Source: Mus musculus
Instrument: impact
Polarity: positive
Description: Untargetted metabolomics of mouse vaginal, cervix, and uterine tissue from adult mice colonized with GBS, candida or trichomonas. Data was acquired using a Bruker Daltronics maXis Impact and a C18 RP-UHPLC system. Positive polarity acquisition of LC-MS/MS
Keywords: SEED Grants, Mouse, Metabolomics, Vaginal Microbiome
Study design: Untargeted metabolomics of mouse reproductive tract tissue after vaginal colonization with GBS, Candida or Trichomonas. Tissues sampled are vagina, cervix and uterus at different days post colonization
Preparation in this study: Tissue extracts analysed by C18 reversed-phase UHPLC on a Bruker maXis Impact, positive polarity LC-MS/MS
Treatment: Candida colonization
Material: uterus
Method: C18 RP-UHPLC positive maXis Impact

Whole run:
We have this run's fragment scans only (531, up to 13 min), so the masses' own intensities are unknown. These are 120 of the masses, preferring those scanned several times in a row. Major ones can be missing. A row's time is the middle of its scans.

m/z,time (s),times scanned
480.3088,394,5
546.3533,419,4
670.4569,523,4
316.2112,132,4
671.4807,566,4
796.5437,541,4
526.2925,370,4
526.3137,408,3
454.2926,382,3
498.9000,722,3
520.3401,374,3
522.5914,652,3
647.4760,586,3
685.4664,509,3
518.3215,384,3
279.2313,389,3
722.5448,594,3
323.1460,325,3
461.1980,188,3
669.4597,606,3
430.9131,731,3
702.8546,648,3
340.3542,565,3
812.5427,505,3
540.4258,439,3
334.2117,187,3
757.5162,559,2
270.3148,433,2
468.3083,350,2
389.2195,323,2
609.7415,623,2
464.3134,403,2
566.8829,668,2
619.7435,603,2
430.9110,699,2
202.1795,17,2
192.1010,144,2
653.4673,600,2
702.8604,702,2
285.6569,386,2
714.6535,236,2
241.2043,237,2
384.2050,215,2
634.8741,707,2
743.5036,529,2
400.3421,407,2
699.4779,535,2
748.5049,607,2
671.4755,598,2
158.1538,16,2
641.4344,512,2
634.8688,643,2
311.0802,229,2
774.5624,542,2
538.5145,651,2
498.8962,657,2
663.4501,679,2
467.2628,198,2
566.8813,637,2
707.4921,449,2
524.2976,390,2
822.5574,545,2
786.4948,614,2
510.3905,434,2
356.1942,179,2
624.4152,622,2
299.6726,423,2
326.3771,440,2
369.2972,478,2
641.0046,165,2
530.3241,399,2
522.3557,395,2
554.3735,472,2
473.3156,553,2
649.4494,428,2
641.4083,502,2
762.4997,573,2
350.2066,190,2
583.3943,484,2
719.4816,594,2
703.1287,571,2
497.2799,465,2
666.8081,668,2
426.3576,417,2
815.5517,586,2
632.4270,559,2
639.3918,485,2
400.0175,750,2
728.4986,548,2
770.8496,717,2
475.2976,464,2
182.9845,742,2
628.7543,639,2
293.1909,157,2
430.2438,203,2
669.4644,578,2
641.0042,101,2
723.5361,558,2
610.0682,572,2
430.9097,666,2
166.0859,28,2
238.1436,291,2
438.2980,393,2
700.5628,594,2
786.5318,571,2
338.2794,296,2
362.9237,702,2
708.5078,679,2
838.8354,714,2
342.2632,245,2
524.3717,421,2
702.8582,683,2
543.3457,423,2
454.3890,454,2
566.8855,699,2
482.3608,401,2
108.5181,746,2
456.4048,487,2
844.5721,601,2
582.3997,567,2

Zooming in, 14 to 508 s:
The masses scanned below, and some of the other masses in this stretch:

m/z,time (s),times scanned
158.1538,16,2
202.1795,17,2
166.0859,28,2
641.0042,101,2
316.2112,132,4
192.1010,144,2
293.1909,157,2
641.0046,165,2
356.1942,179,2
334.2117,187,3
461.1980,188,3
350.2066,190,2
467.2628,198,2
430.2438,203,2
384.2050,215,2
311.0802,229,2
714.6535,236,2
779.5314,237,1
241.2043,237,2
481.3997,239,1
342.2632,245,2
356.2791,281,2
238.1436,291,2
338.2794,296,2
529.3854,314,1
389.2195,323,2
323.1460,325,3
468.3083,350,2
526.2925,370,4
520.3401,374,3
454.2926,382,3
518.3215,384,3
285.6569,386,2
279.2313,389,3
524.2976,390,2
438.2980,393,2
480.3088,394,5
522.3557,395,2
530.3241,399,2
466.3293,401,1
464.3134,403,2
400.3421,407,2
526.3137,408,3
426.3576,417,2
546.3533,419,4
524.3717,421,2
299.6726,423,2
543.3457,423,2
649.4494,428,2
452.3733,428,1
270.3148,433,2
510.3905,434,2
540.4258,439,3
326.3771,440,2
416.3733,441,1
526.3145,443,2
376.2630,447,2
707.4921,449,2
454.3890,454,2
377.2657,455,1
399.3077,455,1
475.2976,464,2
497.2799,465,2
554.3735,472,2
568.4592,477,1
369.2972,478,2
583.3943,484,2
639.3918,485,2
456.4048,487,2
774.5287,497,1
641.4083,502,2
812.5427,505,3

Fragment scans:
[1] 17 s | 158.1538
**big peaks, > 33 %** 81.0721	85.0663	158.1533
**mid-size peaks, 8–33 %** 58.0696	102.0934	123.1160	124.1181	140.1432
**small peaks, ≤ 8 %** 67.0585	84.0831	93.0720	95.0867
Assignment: The ion is C9H20NO+. This scan alone may not settle the call.

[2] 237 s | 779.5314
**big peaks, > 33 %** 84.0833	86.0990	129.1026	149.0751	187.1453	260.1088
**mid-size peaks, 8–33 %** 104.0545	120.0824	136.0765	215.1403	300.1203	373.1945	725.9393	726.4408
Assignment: By mass alone: 136.0765 C8H10NO+, 129.1026 C6H13N2O+. Possible markers: 136.0765 (tyrosine immonium). No confident formula. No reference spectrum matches.

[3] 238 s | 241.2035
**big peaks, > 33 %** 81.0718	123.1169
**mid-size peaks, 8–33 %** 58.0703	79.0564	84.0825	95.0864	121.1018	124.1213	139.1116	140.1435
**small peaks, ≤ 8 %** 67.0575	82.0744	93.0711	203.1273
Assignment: By mass alone: 140.1435 C9H18N+. No confident formula. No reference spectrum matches.

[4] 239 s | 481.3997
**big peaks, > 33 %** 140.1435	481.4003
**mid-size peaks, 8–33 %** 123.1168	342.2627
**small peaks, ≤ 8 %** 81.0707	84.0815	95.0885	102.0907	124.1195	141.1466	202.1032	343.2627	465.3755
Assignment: Likely Bis(2,2,6,6-tetramethyl-4-piperidyl)sebacate, CC1(C)CC(OC(=O)CCCCCCCCC(=O)OC2CC(C)(C)NC(C)(C)C2)CC(C)(C)N1 (C28H52N2O4, [M+H]+). (p = 0.79). Class: Fatty Acyls.
Possible structures for C28H52N2O4 [M+H]+ (probability): Bis(2,2,6,6-tetramethyl-4-piperidyl)sebacate, CC1(C)CC(OC(=O)CCCCCCCCC(=O)OC2CC(C)(C)NC(C)(C)C2)CC(C)(C)N1: 79% | not listed: 21%
Peaks: 81.0707: C6H9+ | 84.0815: C5H10N+ tetrahydropyridinium (piperidine type) | 102.0907: C5H12NO+ | 123.1168: C9H15+ | 140.1435: C9H18N+ (piece *C1CC(C)(C)NC(C)(C)C1) | 342.2627: C19H36NO4+ (piece *OC(=O)CCCCCCCCC(=O)OC1CC(C)(C)NC(C)(C)C1) | 481.4003: C28H53N2O4+ (precursor)

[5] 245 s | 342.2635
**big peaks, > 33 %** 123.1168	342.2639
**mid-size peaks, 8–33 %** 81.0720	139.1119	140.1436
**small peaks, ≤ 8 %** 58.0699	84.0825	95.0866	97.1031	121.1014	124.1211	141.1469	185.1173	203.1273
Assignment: The ion is C19H36NO4+. (p = 0.96). Class: Fatty Acyls. This scan alone may not settle the call.
Peaks: 121.1014: C9H13+ | 123.1168: C9H15+ | 139.1119: C9H15O+ | 140.1436: C9H18N+ | 185.1173: C10H17O3+ | 203.1273: C10H19O4+ | 342.2639: C19H36NO4+ (precursor)

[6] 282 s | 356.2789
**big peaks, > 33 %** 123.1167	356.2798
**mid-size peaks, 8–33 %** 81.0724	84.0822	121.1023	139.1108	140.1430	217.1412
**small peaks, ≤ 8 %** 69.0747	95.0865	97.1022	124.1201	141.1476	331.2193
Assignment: By mass alone: 140.1430 C9H18N+, 123.1167 C9H15+. No confident formula. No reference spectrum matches.

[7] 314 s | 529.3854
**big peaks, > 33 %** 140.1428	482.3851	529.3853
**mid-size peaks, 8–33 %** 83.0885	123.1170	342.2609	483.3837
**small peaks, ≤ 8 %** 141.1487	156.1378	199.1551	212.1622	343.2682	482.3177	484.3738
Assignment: By mass alone: 140.1428 C9H18N+, 123.1170 C9H15+. No confident formula. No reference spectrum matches.

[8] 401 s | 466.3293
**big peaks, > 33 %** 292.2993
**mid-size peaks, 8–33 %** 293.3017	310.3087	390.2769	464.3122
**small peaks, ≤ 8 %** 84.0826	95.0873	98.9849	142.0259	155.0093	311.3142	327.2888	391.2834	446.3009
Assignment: Probably LPE O-18:1, C23H48NO6P, as [M+H]+. (p = 0.89).
Peaks: 98.9849: H4O4P+ | 292.2993: C20H38N+ | 390.2769: C20H41NO4P+ loss of C3H8O2

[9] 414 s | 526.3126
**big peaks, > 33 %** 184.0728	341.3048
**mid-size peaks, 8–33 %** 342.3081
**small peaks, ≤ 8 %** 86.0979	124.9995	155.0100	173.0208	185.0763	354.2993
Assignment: A weak lead: LPS 18:0, C24H48NO9P, [M+H]+. (p = 0.57).
Peaks: 155.0100: C3H8O5P+ | 184.0728: C5H15NO4P+ | 341.3048: C21H41O3+ | 354.2993: C21H40NO3+

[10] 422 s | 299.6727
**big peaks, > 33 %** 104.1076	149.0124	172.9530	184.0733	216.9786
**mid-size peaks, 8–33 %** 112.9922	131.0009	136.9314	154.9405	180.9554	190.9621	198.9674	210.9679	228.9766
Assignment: No confident formula. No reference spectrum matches.

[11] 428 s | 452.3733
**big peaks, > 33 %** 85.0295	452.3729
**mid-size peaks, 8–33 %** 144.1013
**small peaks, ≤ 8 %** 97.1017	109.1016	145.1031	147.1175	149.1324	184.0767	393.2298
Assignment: The ion is C27H50NO4+.

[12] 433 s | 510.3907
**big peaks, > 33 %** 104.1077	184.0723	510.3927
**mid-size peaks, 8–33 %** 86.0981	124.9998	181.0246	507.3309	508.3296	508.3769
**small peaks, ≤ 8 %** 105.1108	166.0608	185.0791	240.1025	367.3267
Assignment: The ion is C26H57NO6P+. This scan alone may not settle the call.

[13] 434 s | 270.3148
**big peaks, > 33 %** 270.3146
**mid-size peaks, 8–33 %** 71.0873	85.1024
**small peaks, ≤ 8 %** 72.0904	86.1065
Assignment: The ion is C18H40N+.

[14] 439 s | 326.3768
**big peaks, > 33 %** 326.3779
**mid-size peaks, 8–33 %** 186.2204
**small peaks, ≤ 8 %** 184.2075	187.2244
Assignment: The ion is C22H48N+. This scan alone may not settle the call.

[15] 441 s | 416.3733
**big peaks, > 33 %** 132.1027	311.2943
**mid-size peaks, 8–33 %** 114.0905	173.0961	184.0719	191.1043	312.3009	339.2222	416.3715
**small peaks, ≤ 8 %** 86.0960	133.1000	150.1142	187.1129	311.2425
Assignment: C24H50NO4+; most likely C24H49NO4 as [M+H]+. No structure assigned. This ion alone may not settle the call. (p = 0.70).
Peaks: 86.0960: C5H12N+ | 114.0905: C6H12NO+ | 132.1027: C6H14NO2+ | 311.2943: C20H39O2+ | 416.3715: C24H50NO4+ (precursor)

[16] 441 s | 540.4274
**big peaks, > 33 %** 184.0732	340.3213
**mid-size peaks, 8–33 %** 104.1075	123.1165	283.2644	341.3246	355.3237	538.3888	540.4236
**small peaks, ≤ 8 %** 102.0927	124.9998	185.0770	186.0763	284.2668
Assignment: By mass alone: 123.1165 C9H15+, 104.1075 C5H14NO+. Possible markers: 104.1075 (choline). No confident formula. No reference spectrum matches.

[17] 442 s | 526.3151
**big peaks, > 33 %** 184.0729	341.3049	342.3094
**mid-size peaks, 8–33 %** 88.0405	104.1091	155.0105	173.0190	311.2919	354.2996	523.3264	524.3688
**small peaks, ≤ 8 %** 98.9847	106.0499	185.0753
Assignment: A weak lead: LPS 18:0, C24H48NO9P, [M+H]+. (p = 0.56).
Peaks: 98.9847: H4O4P+ | 106.0499: C3H8NO3+ | 155.0105: C3H8O5P+ | 184.0729: C5H15NO4P+ | 341.3049: C21H41O3+ | 354.2996: C21H40NO3+

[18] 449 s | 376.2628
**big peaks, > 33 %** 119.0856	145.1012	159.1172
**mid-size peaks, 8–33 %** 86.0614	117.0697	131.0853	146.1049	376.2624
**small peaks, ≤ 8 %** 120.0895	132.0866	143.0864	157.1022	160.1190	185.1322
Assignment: Best ion formula, uncertain: C26H34NO+. (p = 0.58).
Peaks: 117.0697: C9H9+ | 119.0856: C9H11+ | 131.0853: C10H11+ | 145.1012: C11H13+ | 159.1172: C12H15+ | 185.1322: C14H17+ | 376.2624: C26H34NO+ (precursor)

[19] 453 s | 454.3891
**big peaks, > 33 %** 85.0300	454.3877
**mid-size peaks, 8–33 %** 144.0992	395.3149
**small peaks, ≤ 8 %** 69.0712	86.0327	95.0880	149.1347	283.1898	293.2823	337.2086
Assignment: The ion is C27H52NO4+. This scan alone may not settle the call.

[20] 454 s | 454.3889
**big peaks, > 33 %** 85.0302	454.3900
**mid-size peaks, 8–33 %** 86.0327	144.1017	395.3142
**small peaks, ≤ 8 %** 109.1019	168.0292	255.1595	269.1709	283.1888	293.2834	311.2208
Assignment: The ion is C27H52NO4+.

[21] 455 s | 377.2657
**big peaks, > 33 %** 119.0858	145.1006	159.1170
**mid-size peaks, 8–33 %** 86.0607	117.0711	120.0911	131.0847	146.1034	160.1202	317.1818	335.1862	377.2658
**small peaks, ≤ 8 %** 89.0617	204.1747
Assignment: A weak lead: MG 18:2, C21H38O4, [M+Na]+. This ion alone may not settle the call. (p = 0.68).
Peaks: 119.0858: C9H11+ | 131.0847: C10H11+ | 145.1006: C11H13+ | 159.1170: C12H15+ | 377.2658: C21H38NaO4+ (precursor)

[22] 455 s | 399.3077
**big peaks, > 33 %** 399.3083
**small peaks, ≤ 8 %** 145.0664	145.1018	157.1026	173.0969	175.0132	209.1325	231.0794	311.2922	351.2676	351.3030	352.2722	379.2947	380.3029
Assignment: By mass alone: 145.1018 C11H13+. No confident formula. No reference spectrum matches.

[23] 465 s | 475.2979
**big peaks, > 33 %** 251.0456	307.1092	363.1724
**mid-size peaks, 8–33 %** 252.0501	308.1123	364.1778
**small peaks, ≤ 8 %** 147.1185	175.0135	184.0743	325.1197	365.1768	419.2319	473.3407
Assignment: Tentatively bis(2,4-ditert-butylphenyl) hydrogen phosphate, CC(C)(C)c1ccc(OP(=O)(O)Oc2ccc(C(C)(C)C)cc2C(C)(C)C)c(C(C)(C)C)c1 (C28H43O4P, [M+H]+). This scan alone may not settle the call. (p = 0.64).
Possible structures for C28H43O4P [M+H]+ (probability): bis(2,4-ditert-butylphenyl) hydrogen phosphate, CC(C)(C)c1ccc(OP(=O)(O)Oc2ccc(C(C)(C)C)cc2C(C)(C)C)c(C(C)(C)C)c1: 64% | not listed: 36%
Peaks: 307.1092: C16H20O4P+ | 363.1724: C20H28O4P+

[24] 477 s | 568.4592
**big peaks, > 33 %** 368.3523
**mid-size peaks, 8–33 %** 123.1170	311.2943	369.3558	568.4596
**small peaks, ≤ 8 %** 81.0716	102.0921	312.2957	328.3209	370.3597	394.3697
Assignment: C33H62NO6+; most likely C33H61NO6 as [M+H]+. No structure assigned. (p = 0.85).
Possible structures for C33H61NO6 [M+H]+ (probability): CCCCCCCCCCCCCCCCCC(=O)OCCN1C(C)(C)CC(OC(=O)CCC(=O)O)CC1(C)C (in silico): 21% | not listed: 79%
Peaks: 102.0921: C5H12NO+ | 123.1170: C9H15+ | 311.2943: C20H39O2+ | 328.3209: C20H42NO2+ | 368.3523: C23H46NO2+ | 394.3697: C25H48NO2+ | 568.4596: C33H62NO6+ (precursor)

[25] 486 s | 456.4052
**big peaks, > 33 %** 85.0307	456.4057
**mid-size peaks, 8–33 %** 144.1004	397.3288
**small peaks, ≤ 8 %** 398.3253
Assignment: The ion is C27H54NO4+. This scan alone may not settle the call.

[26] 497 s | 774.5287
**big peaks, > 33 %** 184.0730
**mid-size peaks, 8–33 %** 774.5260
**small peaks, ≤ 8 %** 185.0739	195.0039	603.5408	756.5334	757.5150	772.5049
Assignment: A weak lead: PS 35:2, C41H76NO10P, [M+H]+. (p = 0.58).
Peaks: 184.0730: C5H15NO4P+ | 774.5260: C41H77NO10P+ (precursor)

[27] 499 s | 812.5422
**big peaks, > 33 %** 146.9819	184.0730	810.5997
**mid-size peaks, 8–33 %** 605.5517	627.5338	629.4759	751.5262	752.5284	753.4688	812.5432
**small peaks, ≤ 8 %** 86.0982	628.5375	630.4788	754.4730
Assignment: Best ion formula, uncertain: C44H79NO10P+. (p = 0.89). Class: Glycerophospholipids. This scan alone may not settle the call.
Peaks: 184.0730: C5H15NO4P+ | 605.5517: C39H73O4+ | 627.5338: C41H71O4+ | 751.5262: C43H76O8P+ loss of CH3NO2 | 753.4688: C41H70O10P+ loss of C3H9N | 812.5432: C44H79NO10P+ (precursor)

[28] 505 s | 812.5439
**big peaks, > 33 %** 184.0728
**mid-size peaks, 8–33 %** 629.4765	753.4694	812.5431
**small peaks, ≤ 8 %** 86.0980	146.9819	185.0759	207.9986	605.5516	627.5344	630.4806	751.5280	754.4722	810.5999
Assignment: Best ion formula, uncertain: C42H80NNaO10P+. (p = 0.62). Class: Glycerophospholipids.
Peaks: 146.9819: C2H5NaO4P+ | 751.5280: C41H77NaO8P+ loss of CH3NO2 | 753.4694: C39H71NaO10P+ loss of C3H9N | 812.5431: C42H80NNaO10P+ (precursor)

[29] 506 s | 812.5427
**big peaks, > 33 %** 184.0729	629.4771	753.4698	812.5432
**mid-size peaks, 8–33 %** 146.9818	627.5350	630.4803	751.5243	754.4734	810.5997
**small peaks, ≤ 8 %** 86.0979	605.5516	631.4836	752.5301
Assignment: Best ion formula, uncertain: C42H80NNaO10P+. (p = 0.62). Class: Glycerophospholipids.
Peaks: 146.9818: C2H5NaO4P+ | 605.5516: C39H73O4+ | 751.5243: C41H77NaO8P+ loss of CH3NO2 | 753.4698: C39H71NaO10P+ loss of C3H9N | 812.5432: C42H80NNaO10P+ (precursor)

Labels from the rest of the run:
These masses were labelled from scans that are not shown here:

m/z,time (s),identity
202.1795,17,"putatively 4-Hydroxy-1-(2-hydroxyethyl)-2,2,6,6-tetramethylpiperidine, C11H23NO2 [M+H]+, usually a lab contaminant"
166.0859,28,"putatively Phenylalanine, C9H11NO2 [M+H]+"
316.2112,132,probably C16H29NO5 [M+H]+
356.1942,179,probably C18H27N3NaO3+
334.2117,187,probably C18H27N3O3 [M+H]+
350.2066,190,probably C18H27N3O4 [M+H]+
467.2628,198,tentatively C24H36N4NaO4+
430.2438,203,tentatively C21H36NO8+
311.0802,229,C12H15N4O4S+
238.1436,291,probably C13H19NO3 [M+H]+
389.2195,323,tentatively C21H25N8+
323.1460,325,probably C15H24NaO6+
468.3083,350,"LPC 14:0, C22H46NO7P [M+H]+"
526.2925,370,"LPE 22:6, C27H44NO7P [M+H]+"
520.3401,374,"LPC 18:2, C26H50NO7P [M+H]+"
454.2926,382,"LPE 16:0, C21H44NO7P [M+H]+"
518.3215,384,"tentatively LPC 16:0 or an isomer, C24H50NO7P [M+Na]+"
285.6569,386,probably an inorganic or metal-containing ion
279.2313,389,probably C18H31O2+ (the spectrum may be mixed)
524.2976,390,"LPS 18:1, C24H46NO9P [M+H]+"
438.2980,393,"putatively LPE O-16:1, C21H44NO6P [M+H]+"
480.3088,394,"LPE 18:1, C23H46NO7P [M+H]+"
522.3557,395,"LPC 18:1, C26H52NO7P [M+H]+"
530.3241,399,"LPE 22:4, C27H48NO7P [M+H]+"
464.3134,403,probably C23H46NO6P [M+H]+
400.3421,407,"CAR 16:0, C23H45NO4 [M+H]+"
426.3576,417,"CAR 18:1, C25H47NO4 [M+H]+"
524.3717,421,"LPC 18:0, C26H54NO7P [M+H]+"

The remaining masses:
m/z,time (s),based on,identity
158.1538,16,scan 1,probably C9H20NO+
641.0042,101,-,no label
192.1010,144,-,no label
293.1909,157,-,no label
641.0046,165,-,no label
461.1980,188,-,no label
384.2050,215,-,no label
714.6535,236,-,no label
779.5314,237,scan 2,no label
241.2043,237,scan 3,no label
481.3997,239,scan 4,"likely Bis(2,2,6,6-tetramethyl-4-piperidyl)sebacate, C28H52N2O4 [M+H]+, usually a lab contaminant"
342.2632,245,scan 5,probably C19H36NO4+
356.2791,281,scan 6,no label
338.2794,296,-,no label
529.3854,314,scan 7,no label
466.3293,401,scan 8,"likely LPE O-18:1, C23H48NO6P [M+H]+"
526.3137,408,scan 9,"tentatively LPS 18:0, C24H48NO9P [M+H]+"
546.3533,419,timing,probably [M+Na]+ of the molecule that gives 524.3717 (LPC 18:0)
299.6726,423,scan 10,no label
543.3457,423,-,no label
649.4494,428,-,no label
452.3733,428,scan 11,probably C27H50NO4+
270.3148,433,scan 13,probably C18H40N+
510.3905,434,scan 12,probably C26H57NO6P+
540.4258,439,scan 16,no label
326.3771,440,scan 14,probably C22H48N+
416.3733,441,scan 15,probably C24H49NO4 [M+H]+
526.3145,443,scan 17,"tentatively LPS 18:0, C24H48NO9P [M+H]+"
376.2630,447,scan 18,tentatively C26H34NO+
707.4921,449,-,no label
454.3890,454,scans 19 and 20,probably C27H52NO4+
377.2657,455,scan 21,"tentatively MG 18:2, C21H38O4 [M+Na]+"
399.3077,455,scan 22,no label
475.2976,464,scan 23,"tentatively bis(2,4-ditert-butylphenyl) hydrogen phosphate, C28H43O4P [M+H]+, usually a lab contaminant"
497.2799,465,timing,"probably [M+Na]+ of the molecule that gives 475.2976 (C28H43O4P), usually a lab contaminant"
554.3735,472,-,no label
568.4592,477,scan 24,probably C33H61NO6 [M+H]+
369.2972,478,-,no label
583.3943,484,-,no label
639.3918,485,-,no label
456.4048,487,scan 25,probably C27H54NO4+
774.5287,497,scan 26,"tentatively PS 35:2, C41H76NO10P [M+H]+"
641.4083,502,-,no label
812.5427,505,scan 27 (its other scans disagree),tentatively C44H79NO10P+

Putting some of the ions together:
- At 421 s, 2 masses probably come from one molecule, LPC 18:0 (C26H54NO7P): 524.3717 [M+H]+ and 546.3533 [M+Na]+.
- At 464 s, 2 masses probably come from one molecule, tentatively bis(2,4-ditert-butylphenyl) hydrogen phosphate (C28H43O4P), usually a lab contaminant: 475.2976 [M+H]+ and 497.2799 [M+Na]+.